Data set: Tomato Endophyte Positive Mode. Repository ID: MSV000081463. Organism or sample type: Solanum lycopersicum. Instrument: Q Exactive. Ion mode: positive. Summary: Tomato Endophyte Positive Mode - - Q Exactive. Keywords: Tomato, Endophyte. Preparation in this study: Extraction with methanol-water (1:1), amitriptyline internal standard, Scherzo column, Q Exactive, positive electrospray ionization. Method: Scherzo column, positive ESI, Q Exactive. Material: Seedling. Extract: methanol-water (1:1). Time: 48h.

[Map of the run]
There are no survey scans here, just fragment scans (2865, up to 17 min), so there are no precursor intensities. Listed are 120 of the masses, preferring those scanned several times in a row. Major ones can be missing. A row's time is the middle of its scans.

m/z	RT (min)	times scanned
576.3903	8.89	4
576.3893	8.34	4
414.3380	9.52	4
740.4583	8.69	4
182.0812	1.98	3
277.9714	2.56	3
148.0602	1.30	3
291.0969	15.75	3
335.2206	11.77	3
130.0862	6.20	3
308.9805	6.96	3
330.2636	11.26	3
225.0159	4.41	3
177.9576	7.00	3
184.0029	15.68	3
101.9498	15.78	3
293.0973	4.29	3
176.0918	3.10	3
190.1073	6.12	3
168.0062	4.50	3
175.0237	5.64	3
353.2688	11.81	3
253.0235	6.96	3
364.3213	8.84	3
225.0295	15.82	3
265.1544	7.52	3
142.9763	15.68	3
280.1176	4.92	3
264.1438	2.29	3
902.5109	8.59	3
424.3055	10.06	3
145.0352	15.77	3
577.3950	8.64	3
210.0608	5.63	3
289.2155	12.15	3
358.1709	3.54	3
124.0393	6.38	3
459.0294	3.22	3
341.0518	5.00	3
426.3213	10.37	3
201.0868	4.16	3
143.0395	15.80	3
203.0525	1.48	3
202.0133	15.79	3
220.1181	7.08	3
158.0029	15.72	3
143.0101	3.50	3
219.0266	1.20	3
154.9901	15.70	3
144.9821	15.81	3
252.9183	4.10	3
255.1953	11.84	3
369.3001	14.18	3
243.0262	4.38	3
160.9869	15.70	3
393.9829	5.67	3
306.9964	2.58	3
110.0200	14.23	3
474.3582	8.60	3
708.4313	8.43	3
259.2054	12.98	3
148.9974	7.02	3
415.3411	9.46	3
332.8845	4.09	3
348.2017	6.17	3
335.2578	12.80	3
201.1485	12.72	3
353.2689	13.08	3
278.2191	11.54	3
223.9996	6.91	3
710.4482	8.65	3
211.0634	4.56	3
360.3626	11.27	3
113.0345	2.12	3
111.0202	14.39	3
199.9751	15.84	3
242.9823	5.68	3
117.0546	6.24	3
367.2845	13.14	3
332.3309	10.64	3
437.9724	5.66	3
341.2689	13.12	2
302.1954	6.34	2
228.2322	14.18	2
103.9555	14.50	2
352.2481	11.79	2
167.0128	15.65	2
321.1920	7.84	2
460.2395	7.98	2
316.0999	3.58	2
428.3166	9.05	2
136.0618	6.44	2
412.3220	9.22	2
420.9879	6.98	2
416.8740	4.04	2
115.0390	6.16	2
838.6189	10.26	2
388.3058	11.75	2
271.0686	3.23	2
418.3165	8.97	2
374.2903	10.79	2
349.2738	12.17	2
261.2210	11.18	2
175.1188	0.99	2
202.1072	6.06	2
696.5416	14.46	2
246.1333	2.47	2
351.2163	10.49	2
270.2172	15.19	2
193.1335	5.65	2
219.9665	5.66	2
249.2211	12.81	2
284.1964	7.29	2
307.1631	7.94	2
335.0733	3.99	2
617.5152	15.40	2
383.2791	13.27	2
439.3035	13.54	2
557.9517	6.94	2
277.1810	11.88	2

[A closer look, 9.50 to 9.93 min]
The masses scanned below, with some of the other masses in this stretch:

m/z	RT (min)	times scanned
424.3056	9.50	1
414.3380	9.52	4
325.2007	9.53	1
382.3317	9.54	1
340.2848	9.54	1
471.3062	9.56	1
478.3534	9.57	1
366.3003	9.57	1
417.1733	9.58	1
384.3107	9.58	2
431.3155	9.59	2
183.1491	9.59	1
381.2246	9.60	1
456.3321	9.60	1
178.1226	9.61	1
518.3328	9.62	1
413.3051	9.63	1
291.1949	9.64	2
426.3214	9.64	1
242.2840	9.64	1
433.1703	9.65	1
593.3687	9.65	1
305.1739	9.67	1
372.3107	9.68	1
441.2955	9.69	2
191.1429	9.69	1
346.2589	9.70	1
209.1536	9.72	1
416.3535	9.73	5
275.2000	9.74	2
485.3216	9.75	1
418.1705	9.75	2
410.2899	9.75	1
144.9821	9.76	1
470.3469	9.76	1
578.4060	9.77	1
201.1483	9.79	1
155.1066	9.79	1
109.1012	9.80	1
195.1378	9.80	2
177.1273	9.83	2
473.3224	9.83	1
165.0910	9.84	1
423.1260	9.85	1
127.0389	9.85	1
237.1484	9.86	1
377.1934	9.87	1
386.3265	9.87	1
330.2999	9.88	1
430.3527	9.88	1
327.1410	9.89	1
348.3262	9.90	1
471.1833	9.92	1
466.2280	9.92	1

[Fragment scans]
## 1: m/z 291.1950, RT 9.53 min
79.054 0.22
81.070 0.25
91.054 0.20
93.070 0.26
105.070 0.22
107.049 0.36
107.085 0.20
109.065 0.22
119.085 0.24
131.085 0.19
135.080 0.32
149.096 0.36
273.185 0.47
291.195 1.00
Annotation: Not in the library, but it fragments like 8-[3-oxo-2-[(E)-pent-2-enyl]cyclopenten-1-yl]octanoic acid (CCC=CCC1=C(CCCCCCCC(=O)O)CCC1=O) offset by -2.0157 = -H2. Formula C18H26O3, [M+H]+. Most simply two fewer hydrogens (one more ring or double bond), position undetermined. The link is tentative.
Peaks:
  291.195: C18H27O3+ (precursor)
  273.185: C18H25O2+ (H2O lost)
  149.096: C10H13O+ (C8H14O2 lost)
  135.080: C9H11O+ (C9H16O2 lost)
  131.085: C10H11+ (C8H16O3 lost)
  119.085: C9H11+ (C9H16O3 lost)
  109.065: C7H9O+ (C11H18O2 lost)
  107.085: C8H11+ (C10H16O3 lost)
  107.049: C7H7O+ (C11H20O2 lost)
  105.070: C8H9+ (C10H18O3 lost)
  93.070: C7H9+ (C11H18O3 lost)
  91.054: C7H7+
  81.070: C6H9+
  79.054: C6H7+

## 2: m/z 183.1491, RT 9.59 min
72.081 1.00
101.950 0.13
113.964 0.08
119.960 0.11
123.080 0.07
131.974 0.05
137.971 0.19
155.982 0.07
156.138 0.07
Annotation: Ion C10H19N2O+, likely [M+H]+ of C10H18N2O; structure open.
Peaks:
  156.138: C9H18NO+ (HCN lost)
  123.080: C8H11O+ (C2H8N2 lost)
  72.081: C4H10N+ (C6H9NO lost)

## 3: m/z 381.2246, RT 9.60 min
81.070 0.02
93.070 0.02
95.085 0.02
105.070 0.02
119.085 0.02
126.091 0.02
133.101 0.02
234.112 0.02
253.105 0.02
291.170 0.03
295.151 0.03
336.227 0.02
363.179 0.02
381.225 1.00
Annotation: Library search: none. No formula scored well. Fragments with one fitting formula: 133.101 C10H13+, 126.091 C7H12NO+, 119.085 C9H11+, 105.070 C8H9+, 95.085 C7H11+, 93.070 C7H9+, 81.070 C6H9+.

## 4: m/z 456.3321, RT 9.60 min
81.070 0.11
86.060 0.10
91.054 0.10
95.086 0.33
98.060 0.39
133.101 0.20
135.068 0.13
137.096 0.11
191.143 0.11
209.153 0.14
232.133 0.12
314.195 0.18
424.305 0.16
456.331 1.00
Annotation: Ion formula probably C25H46NO6+.
Peaks:
  456.331: C25H46NO6+ (precursor)
  424.305: C24H42NO5+ (CH4O lost)
  314.195: C16H28NO5+ (C9H18O lost)
  232.133: C14H18NO2+
  209.153: C13H21O2+
  191.143: C13H19O+
  137.096: C9H13O+
  135.068: C8H9NO+•
  133.101: C10H13+
  98.060: C5H8NO+
  95.086: C7H11+
  91.054: C7H7+
  86.060: C4H8NO+
  81.070: C6H9+

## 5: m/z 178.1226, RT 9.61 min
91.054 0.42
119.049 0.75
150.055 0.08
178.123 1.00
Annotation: The ion is C11H16NO+.
Structure candidates for C11H16NO [M]+, most likely first:
  [(E)-2-(4-hydroxyphenyl)ethenyl]-trimethylazanium, C[N+](C)(C)C=Cc1ccc(O)cc1: 0.12
  trimethyl(phenacyl)azanium, C[N+](C)(C)CC(=O)c1ccccc1: 0.10
  trimethyl-(4-methylbenzoyl)azanium, Cc1ccc(C(=O)[N+](C)(C)C)cc1: 0.06
  (2-formylphenyl)methyl-trimethylazanium, C[N+](C)(C)Cc1ccccc1C=O: 0.05
  other: 0.67
Peaks:
  178.123: C11H16NO+ (precursor)
  119.049: C8H7O+ (C3H9N lost)
  91.054: C7H7+ (C4H9NO lost)

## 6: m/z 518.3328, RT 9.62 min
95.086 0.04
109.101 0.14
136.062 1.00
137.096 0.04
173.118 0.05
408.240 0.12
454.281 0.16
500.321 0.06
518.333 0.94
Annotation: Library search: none. Candidate ion formulas, none certain: C27H44N5O5+ 0.32. Fragments with one fitting formula: 173.118 C9H17O3+, 136.062 C5H6N5+, 109.101 C8H13+.

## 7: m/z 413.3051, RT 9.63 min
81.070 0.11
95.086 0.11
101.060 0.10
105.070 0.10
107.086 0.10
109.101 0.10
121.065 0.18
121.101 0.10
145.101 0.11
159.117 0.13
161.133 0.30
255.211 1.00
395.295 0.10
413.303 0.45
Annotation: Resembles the [M+H-H2O]+ spectrum of Tigogenin (CC1CCC2(OC1)OC1CC3C4CCC5CC(O)CCC5(C)C4CCC3(C)C1C2C, m/z 399.3258); the precursor differs by +O -H2. Ion formula C27H41O3+. The formula is firmer than the structure.
Peaks:
  413.303: C27H41O3+ (precursor)
  395.295: C27H39O2+ (H2O lost)
  255.211: C19H27+ (C8H14O3 lost)
  161.133: C12H17+
  159.117: C12H15+
  145.101: C11H13+
  121.101: C9H13+
  121.065: C8H9O+
  109.101: C8H13+
  107.086: C8H11+
  105.070: C8H9+
  95.086: C7H11+
  81.070: C6H9+

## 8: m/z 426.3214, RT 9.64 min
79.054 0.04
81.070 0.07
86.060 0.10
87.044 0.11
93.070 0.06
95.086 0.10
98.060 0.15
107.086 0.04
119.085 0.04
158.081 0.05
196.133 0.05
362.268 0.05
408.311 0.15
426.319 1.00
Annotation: The ion is C24H44NO5+.
Peaks:
  426.319: C24H44NO5+ (precursor)
  408.311: C24H42NO4+ (H2O lost)
  362.268: C22H36NO3+
  196.133: C11H18NO2+
  158.081: C7H12NO3+
  119.085: C9H11+
  107.086: C8H11+
  98.060: C5H8NO+
  95.086: C7H11+
  93.070: C7H9+
  87.044: C4H7O2+
  86.060: C4H8NO+
  81.070: C6H9+
  79.054: C6H7+

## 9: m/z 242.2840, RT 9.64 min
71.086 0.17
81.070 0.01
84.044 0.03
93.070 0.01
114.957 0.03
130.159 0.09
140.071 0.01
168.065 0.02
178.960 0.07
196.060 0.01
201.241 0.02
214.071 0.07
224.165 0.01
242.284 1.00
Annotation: The ion is C16H36N+. Likely class: Organonitrogen compounds.
Peaks:
  242.284: C16H36N+ (precursor)
  130.159: C8H20N+ (C8H16 lost)
  71.086: C5H11+ (C11H25N lost)

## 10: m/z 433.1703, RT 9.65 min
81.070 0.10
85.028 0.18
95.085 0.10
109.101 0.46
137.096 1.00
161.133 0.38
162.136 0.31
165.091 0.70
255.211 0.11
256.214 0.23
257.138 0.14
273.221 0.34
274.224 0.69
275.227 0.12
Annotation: Ion formula probably C19H29O11+.
Peaks:
  257.138: C13H21O5+ (C6H8O6 lost)
  165.091: C10H13O2+
  161.133: C12H17+
  137.096: C9H13O+
  109.101: C8H13+
  95.085: C7H11+
  85.028: C4H5O2+
  81.070: C6H9+

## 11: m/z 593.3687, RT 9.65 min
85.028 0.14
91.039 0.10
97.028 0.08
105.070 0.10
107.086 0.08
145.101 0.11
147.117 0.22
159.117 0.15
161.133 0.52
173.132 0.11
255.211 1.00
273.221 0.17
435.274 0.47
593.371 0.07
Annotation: Ion C33H53O9+, likely [M+H]+ of C33H52O9; structure open.
Peaks:
  593.371: C33H53O9+ (precursor)
  435.274: C25H39O6+ (C8H14O3 lost)
  273.221: C19H29O+
  255.211: C19H27+
  173.132: C13H17+
  161.133: C12H17+
  159.117: C12H15+
  147.117: C11H15+
  145.101: C11H13+
  107.086: C8H11+
  105.070: C8H9+
  97.028: C5H5O2+
  91.039: C3H7O3+
  85.028: C4H5O2+

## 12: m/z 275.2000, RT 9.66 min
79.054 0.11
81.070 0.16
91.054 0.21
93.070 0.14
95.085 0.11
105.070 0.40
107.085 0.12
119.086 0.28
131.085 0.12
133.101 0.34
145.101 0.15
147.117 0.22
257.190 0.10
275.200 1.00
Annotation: The ion is C18H27O2+. Likely class: Fatty Acyls.
Peaks:
  275.200: C18H27O2+ (precursor)
  257.190: C18H25O+ (H2O lost)
  147.117: C11H15+ (C7H12O2 lost)
  145.101: C11H13+ (C7H14O2 lost)
  133.101: C10H13+ (C8H14O2 lost)
  131.085: C10H11+ (C8H16O2 lost)
  119.086: C9H11+ (C9H16O2 lost)
  107.085: C8H11+ (C10H16O2 lost)
  105.070: C8H9+ (C10H18O2 lost)
  95.085: C7H11+ (C11H16O2 lost)
  93.070: C7H9+ (C11H18O2 lost)
  91.054: C7H7+ (C11H20O2 lost)
  81.070: C6H9+ (C12H18O2 lost)
  79.054: C6H7+ (C12H20O2 lost)

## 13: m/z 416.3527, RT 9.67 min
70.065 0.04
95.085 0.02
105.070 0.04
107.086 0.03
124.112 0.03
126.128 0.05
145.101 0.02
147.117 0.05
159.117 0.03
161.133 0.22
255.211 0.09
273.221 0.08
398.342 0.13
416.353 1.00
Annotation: [M+H]+, C27H45NO2, CC1CCC2(NC1)OC1CC3C4CCC5CC(O)CCC5(C)C4CCC3(C)C1C2C, Tomatidine [level 2].
Peaks:
  416.353: C27H46NO2+ (precursor)
  398.342: C27H44NO+ (H2O lost)
  273.221: C19H29O+ (C8H17NO lost)
  255.211: C19H27+ (C8H19NO2 lost)
  161.133: C12H17+
  159.117: C12H15+
  147.117: C11H15+
  145.101: C11H13+
  126.128: C8H16N+
  124.112: C8H14N+
  107.086: C8H11+
  105.070: C8H9+
  95.085: C7H11+
  70.065: C4H8N+

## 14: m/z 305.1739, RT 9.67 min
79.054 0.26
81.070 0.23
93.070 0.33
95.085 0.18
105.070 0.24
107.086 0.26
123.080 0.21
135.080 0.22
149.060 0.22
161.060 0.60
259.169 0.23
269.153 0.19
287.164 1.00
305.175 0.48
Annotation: The ion is C18H25O4+.
Peaks:
  305.175: C18H25O4+ (precursor)
  287.164: C18H23O3+ (H2O lost)
  269.153: C18H21O2+ (2 H2O lost)
  259.169: C17H23O2+ (CH2O2 lost)
  161.060: C10H9O2+ (C8H16O2 lost)
  149.060: C9H9O2+ (C9H16O2 lost)
  135.080: C9H11O+ (C9H14O3 lost)
  123.080: C8H11O+ (C10H14O3 lost)
  107.086: C8H11+ (C10H14O4 lost)
  105.070: C8H9+
  95.085: C7H11+
  93.070: C7H9+
  81.070: C6H9+
  79.054: C6H7+

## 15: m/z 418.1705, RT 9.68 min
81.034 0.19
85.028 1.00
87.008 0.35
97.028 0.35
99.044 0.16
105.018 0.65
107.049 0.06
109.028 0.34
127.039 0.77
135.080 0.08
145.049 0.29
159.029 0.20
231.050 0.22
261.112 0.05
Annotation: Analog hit: a known compound | Cc1cc(OC2OC(COC(=O)CC(=O)O)C(O)C(O)C2O)c(C(C)C)cc1O | [M+NH4]+ | delta -14.0157 | -CH2. Ion C18H28NO10+, neutral C18H24O10. Likely change: one CH2 fewer (demethylated form or lower homolog). The scaffold is a hypothesis.
Peaks:
  231.050: C9H11O7+ (C9H17NO3 lost)
  159.029: C6H7O5+
  145.049: C6H9O4+
  135.080: C9H11O+
  127.039: C6H7O3+
  109.028: C6H5O2+
  105.018: C3H5O4+
  99.044: C5H7O2+
  97.028: C5H5O2+
  87.008: C3H3O3+
  85.028: C4H5O2+
  81.034: C5H5O+

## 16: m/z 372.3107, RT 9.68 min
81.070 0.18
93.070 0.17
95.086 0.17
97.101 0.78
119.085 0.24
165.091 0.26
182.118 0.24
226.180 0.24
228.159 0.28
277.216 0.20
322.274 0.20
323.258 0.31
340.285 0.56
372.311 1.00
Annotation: The ion is C21H42NO4+.
Peaks:
  372.311: C21H42NO4+ (precursor)
  340.285: C20H38NO3+ (CH4O lost)
  323.258: C20H35O3+
  322.274: C20H36NO2+
  277.216: C18H29O2+
  228.159: C12H22NO3+ (C9H20O lost)
  226.180: C13H24NO2+ (C8H18O2 lost)
  182.118: C10H16NO2+
  165.091: C10H13O2+
  119.085: C9H11+
  97.101: C7H13+
  95.086: C7H11+
  93.070: C7H9+
  81.070: C6H9+

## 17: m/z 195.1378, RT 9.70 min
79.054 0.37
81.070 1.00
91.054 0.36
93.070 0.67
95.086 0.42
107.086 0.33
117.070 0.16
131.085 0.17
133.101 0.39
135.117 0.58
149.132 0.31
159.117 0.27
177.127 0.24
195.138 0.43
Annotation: The ion is C12H19O2+.
Peaks:
  195.138: C12H19O2+ (precursor)
  177.127: C12H17O+ (H2O lost)
  159.117: C12H15+ (2 H2O lost)
  149.132: C11H17+ (CH2O2 lost)
  135.117: C10H15+ (C2H4O2 lost)
  133.101: C10H13+ (C2H6O2 lost)
  131.085: C10H11+
  117.070: C9H9+
  107.086: C8H11+ (C4H8O2 lost)
  95.086: C7H11+ (C5H8O2 lost)
  93.070: C7H9+ (C5H10O2 lost)
  91.054: C7H7+ (C5H12O2 lost)
  81.070: C6H9+ (C6H10O2 lost)
  79.054: C6H7+ (C6H12O2 lost)

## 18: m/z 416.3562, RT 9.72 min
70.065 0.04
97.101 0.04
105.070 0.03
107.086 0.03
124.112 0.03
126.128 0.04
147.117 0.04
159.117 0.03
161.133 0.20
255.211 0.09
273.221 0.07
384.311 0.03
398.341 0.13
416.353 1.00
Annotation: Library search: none. No formula scored well. Fragments with one fitting formula: 161.133 C12H17+, 159.117 C12H15+, 147.117 C11H15+, 126.128 C8H16N+, 124.112 C8H14N+, 107.086 C8H11+, 105.070 C8H9+, 97.101 C7H13+, 70.065 C4H8N+.

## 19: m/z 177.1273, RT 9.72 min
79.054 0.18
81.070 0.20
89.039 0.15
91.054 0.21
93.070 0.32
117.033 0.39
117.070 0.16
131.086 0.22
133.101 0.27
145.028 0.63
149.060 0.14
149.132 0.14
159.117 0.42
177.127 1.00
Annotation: The ion is C12H17O+.
Peaks:
  177.127: C12H17O+ (precursor)
  159.117: C12H15+ (H2O lost)
  149.132: C11H17+ (CO lost)
  133.101: C10H13+ (C2H4O lost)
  131.086: C10H11+ (C2H6O lost)
  117.070: C9H9+ (C3H8O lost)
  93.070: C7H9+ (C5H8O lost)
  91.054: C7H7+ (C5H10O lost)
  89.039: C7H5+ (C5H12O lost)
  81.070: C6H9+ (C6H8O lost)
  79.054: C6H7+ (C6H10O lost)

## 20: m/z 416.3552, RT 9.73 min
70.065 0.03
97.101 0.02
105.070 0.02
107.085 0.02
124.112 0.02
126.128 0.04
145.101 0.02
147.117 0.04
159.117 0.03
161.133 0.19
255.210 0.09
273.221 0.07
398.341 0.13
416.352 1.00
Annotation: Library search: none. No formula scored well. Fragments with one fitting formula: 161.133 C12H17+, 159.117 C12H15+, 147.117 C11H15+, 145.101 C11H13+, 126.128 C8H16N+, 124.112 C8H14N+, 107.085 C8H11+, 105.070 C8H9+, 97.101 C7H13+, 70.065 C4H8N+.

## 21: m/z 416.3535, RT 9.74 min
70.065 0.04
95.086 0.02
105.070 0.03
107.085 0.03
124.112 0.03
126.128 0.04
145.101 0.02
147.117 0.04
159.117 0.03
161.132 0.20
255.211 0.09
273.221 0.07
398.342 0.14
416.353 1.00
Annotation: Tomatidine, C27H45NO2, [M+H]+, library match (level 2). SMILES CC1CCC2(NC1)OC1CC3C4CCC5CC(O)CCC5(C)C4CCC3(C)C1C2C.
Peaks:
  416.353: C27H46NO2+ (precursor)
  398.342: C27H44NO+ (H2O lost)
  273.221: C19H29O+ (C8H17NO lost)
  255.211: C19H27+ (C8H19NO2 lost)
  161.132: C12H17+
  159.117: C12H15+
  147.117: C11H15+
  145.101: C11H13+
  126.128: C8H16N+
  124.112: C8H14N+
  107.085: C8H11+
  105.070: C8H9+
  95.086: C7H11+
  70.065: C4H8N+

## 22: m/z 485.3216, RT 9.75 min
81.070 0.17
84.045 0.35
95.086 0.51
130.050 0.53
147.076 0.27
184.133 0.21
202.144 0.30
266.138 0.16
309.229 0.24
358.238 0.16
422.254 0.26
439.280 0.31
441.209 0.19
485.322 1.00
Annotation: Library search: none. No formula scored well. Neutral losses: C2H6O to 439.280. Fragments with one fitting formula: 147.076 C5H11N2O3+, 130.050 C5H8NO3+, 95.086 C7H11+, 84.045 C4H6NO+, 81.070 C6H9+.

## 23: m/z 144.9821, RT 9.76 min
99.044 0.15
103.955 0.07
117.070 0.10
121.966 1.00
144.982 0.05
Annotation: Reads as inorganic or metal-containing ion. A better scan would help confirm this.

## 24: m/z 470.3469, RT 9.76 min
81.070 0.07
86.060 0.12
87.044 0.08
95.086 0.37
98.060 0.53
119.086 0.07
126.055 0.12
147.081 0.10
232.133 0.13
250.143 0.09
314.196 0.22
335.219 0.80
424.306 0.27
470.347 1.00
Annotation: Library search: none. No formula scored well. Neutral losses: C2H6O to 424.306. Fragments with one fitting formula: 126.055 C6H8NO2+, 119.086 C9H11+, 98.060 C5H8NO+, 95.086 C7H11+, 87.044 C4H7O2+, 86.060 C4H8NO+, 81.070 C6H9+.

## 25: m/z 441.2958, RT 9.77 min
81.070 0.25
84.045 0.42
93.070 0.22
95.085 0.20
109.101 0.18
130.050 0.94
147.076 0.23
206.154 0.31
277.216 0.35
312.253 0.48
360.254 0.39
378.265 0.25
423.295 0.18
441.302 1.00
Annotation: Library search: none. No formula scored well. Neutral losses: C5H7NO3 to 312.253. Fragments with one fitting formula: 147.076 C5H11N2O3+, 130.050 C5H8NO3+, 109.101 C8H13+, 95.085 C7H11+, 93.070 C7H9+, 84.045 C4H6NO+, 81.070 C6H9+.

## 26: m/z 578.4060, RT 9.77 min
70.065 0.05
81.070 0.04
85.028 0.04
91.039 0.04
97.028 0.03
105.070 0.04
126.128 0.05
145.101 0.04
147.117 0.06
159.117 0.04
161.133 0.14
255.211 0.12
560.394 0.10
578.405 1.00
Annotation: The ion is C33H56NO7+. Likely class: Steroids and steroid derivatives.
Peaks:
  578.405: C33H56NO7+ (precursor)
  560.394: C33H54NO6+ (H2O lost)
  255.211: C19H27+
  161.133: C12H17+
  159.117: C12H15+
  147.117: C11H15+
  145.101: C11H13+
  126.128: C8H16N+
  105.070: C8H9+
  97.028: C5H5O2+
  91.039: C3H7O3+
  85.028: C4H5O2+
  81.070: C6H9+
  70.065: C4H8N+

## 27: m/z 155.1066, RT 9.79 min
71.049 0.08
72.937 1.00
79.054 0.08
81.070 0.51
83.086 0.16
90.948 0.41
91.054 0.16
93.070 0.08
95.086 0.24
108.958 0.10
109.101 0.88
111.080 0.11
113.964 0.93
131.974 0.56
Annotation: Ion C9H15O2+, likely [M+H]+ of C9H14O2; structure open. Much of the strong signal is not assigned to this ion.

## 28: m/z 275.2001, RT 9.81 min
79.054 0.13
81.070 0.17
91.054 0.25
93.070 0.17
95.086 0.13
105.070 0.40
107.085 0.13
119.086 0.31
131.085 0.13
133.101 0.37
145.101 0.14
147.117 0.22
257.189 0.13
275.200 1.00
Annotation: The ion is C18H27O2+.
Peaks:
  275.200: C18H27O2+ (precursor)
  257.189: C18H25O+ (H2O lost)
  147.117: C11H15+ (C7H12O2 lost)
  145.101: C11H13+ (C7H14O2 lost)
  133.101: C10H13+ (C8H14O2 lost)
  131.085: C10H11+ (C8H16O2 lost)
  119.086: C9H11+ (C9H16O2 lost)
  107.085: C8H11+ (C10H16O2 lost)
  105.070: C8H9+ (C10H18O2 lost)
  95.086: C7H11+ (C11H16O2 lost)
  93.070: C7H9+ (C11H18O2 lost)
  91.054: C7H7+ (C11H20O2 lost)
  81.070: C6H9+ (C12H18O2 lost)
  79.054: C6H7+ (C12H20O2 lost)

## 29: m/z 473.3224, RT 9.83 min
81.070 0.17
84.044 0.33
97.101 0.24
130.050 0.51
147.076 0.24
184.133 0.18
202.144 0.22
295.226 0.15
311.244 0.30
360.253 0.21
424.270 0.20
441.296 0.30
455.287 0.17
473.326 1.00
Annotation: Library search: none. No formula scored well. Neutral losses: CH4O to 441.296. Fragments with one fitting formula: 147.076 C5H11N2O3+, 130.050 C5H8NO3+, 97.101 C7H13+, 84.044 C4H6NO+, 81.070 C6H9+.

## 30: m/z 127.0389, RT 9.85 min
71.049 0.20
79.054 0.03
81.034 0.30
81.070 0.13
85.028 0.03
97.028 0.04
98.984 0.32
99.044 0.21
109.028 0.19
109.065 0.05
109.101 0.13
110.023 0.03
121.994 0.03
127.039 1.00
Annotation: The ion is C6H7O3+.
Peaks:
  127.039: C6H7O3+ (precursor)
  109.028: C6H5O2+ (H2O lost)
  99.044: C5H7O2+ (CO lost)
  97.028: C5H5O2+ (CH2O lost)
  85.028: C4H5O2+ (C2H2O lost)
  81.034: C5H5O+ (CH2O2 lost)
  71.049: C4H7O+ (C2O2 lost)

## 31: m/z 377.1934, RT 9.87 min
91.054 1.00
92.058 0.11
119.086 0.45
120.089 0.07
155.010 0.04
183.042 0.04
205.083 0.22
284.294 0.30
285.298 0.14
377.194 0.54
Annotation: Ion formula probably C19H30NaO6+.
Peaks:
  377.194: C19H30NaO6+ (precursor)
  205.083: C10H14NaO3+ (C9H16O3 lost)
  119.086: C9H11+
  91.054: C7H7+

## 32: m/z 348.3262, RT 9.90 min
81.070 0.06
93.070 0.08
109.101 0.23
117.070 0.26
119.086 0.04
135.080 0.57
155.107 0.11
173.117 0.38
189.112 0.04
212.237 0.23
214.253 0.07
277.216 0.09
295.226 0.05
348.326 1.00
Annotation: The ion is C23H42NO+. A better scan would help confirm this.
Structure candidates for C23H42NO [M]+, most likely first:
  CCCCCCCCCCCC[N+](C)(C)C(C)C(O)c1ccccc1: 0.19
  other: 0.81
Peaks:
  348.326: C23H42NO+ (precursor)
  214.253: C14H32N+ (C9H10O lost)
  212.237: C14H30N+ (C9H12O lost)
  135.080: C9H11O+
  119.086: C9H11+
  117.070: C9H9+
  109.101: C8H13+
  93.070: C7H9+
  81.070: C6H9+

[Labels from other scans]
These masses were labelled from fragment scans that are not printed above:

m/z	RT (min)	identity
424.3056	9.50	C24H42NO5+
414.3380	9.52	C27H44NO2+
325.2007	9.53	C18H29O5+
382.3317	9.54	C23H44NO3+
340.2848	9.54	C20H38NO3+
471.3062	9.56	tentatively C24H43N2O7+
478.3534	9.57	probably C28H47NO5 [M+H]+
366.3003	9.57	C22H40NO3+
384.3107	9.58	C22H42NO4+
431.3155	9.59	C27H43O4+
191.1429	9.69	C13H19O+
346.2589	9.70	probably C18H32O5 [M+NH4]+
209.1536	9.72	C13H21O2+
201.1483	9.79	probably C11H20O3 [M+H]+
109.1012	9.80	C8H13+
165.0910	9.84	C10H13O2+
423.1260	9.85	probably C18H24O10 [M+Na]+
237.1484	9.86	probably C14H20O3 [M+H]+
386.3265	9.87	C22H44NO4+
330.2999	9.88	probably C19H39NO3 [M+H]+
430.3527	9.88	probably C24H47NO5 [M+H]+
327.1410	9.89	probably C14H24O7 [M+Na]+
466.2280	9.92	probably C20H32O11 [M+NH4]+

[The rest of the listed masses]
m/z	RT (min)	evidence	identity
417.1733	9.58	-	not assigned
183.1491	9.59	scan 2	probably C10H18N2O [M+H]+
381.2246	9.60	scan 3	not assigned
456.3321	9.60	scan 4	tentatively C25H46NO6+
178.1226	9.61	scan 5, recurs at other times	C11H16NO+ (perhaps background, or a peak's tail)
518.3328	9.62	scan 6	not assigned
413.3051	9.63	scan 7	C27H41O3+
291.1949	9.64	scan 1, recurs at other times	probably C18H26O3 [M+H]+ (perhaps background, or a peak's tail)
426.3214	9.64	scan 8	C24H44NO5+
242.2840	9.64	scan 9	C16H36N+
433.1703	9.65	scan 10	tentatively C19H29O11+
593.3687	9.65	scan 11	probably C33H52O9 [M+H]+
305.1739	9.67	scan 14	C18H25O4+
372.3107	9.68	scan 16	C21H42NO4+
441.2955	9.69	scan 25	not assigned
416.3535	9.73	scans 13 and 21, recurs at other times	putatively Tomatidine, C27H45NO2 [M+H]+ (perhaps background, or a peak's tail)
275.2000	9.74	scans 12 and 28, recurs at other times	C18H27O2+ (perhaps background, or a peak's tail)
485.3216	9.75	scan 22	not assigned
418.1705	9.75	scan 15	probably C18H24O10 [M+NH4]+
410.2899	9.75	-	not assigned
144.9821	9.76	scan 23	probably an inorganic or metal-containing ion
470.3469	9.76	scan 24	not assigned
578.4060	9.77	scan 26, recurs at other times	C33H56NO7+ (perhaps background, or a peak's tail)
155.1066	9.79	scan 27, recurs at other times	probably C9H14O2 [M+H]+ (the spectrum may be mixed) (perhaps background, or a peak's tail)
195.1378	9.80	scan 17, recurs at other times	C12H19O2+ (perhaps background, or a peak's tail)
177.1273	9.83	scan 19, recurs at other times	C12H17O+ (perhaps background, or a peak's tail)
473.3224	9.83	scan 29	not assigned
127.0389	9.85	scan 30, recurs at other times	C6H7O3+ (perhaps background, or a peak's tail)
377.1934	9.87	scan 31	tentatively C19H30NaO6+
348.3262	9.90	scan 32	probably C23H42NO+
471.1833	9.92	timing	probably [M+Na]+ of the molecule that gives 466.2280 (C20H32O11)

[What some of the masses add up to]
- At 9.92 min, 2 masses probably come from one molecule, C20H32O11: 466.2280 [M+NH4]+ and 471.1833 [M+Na]+.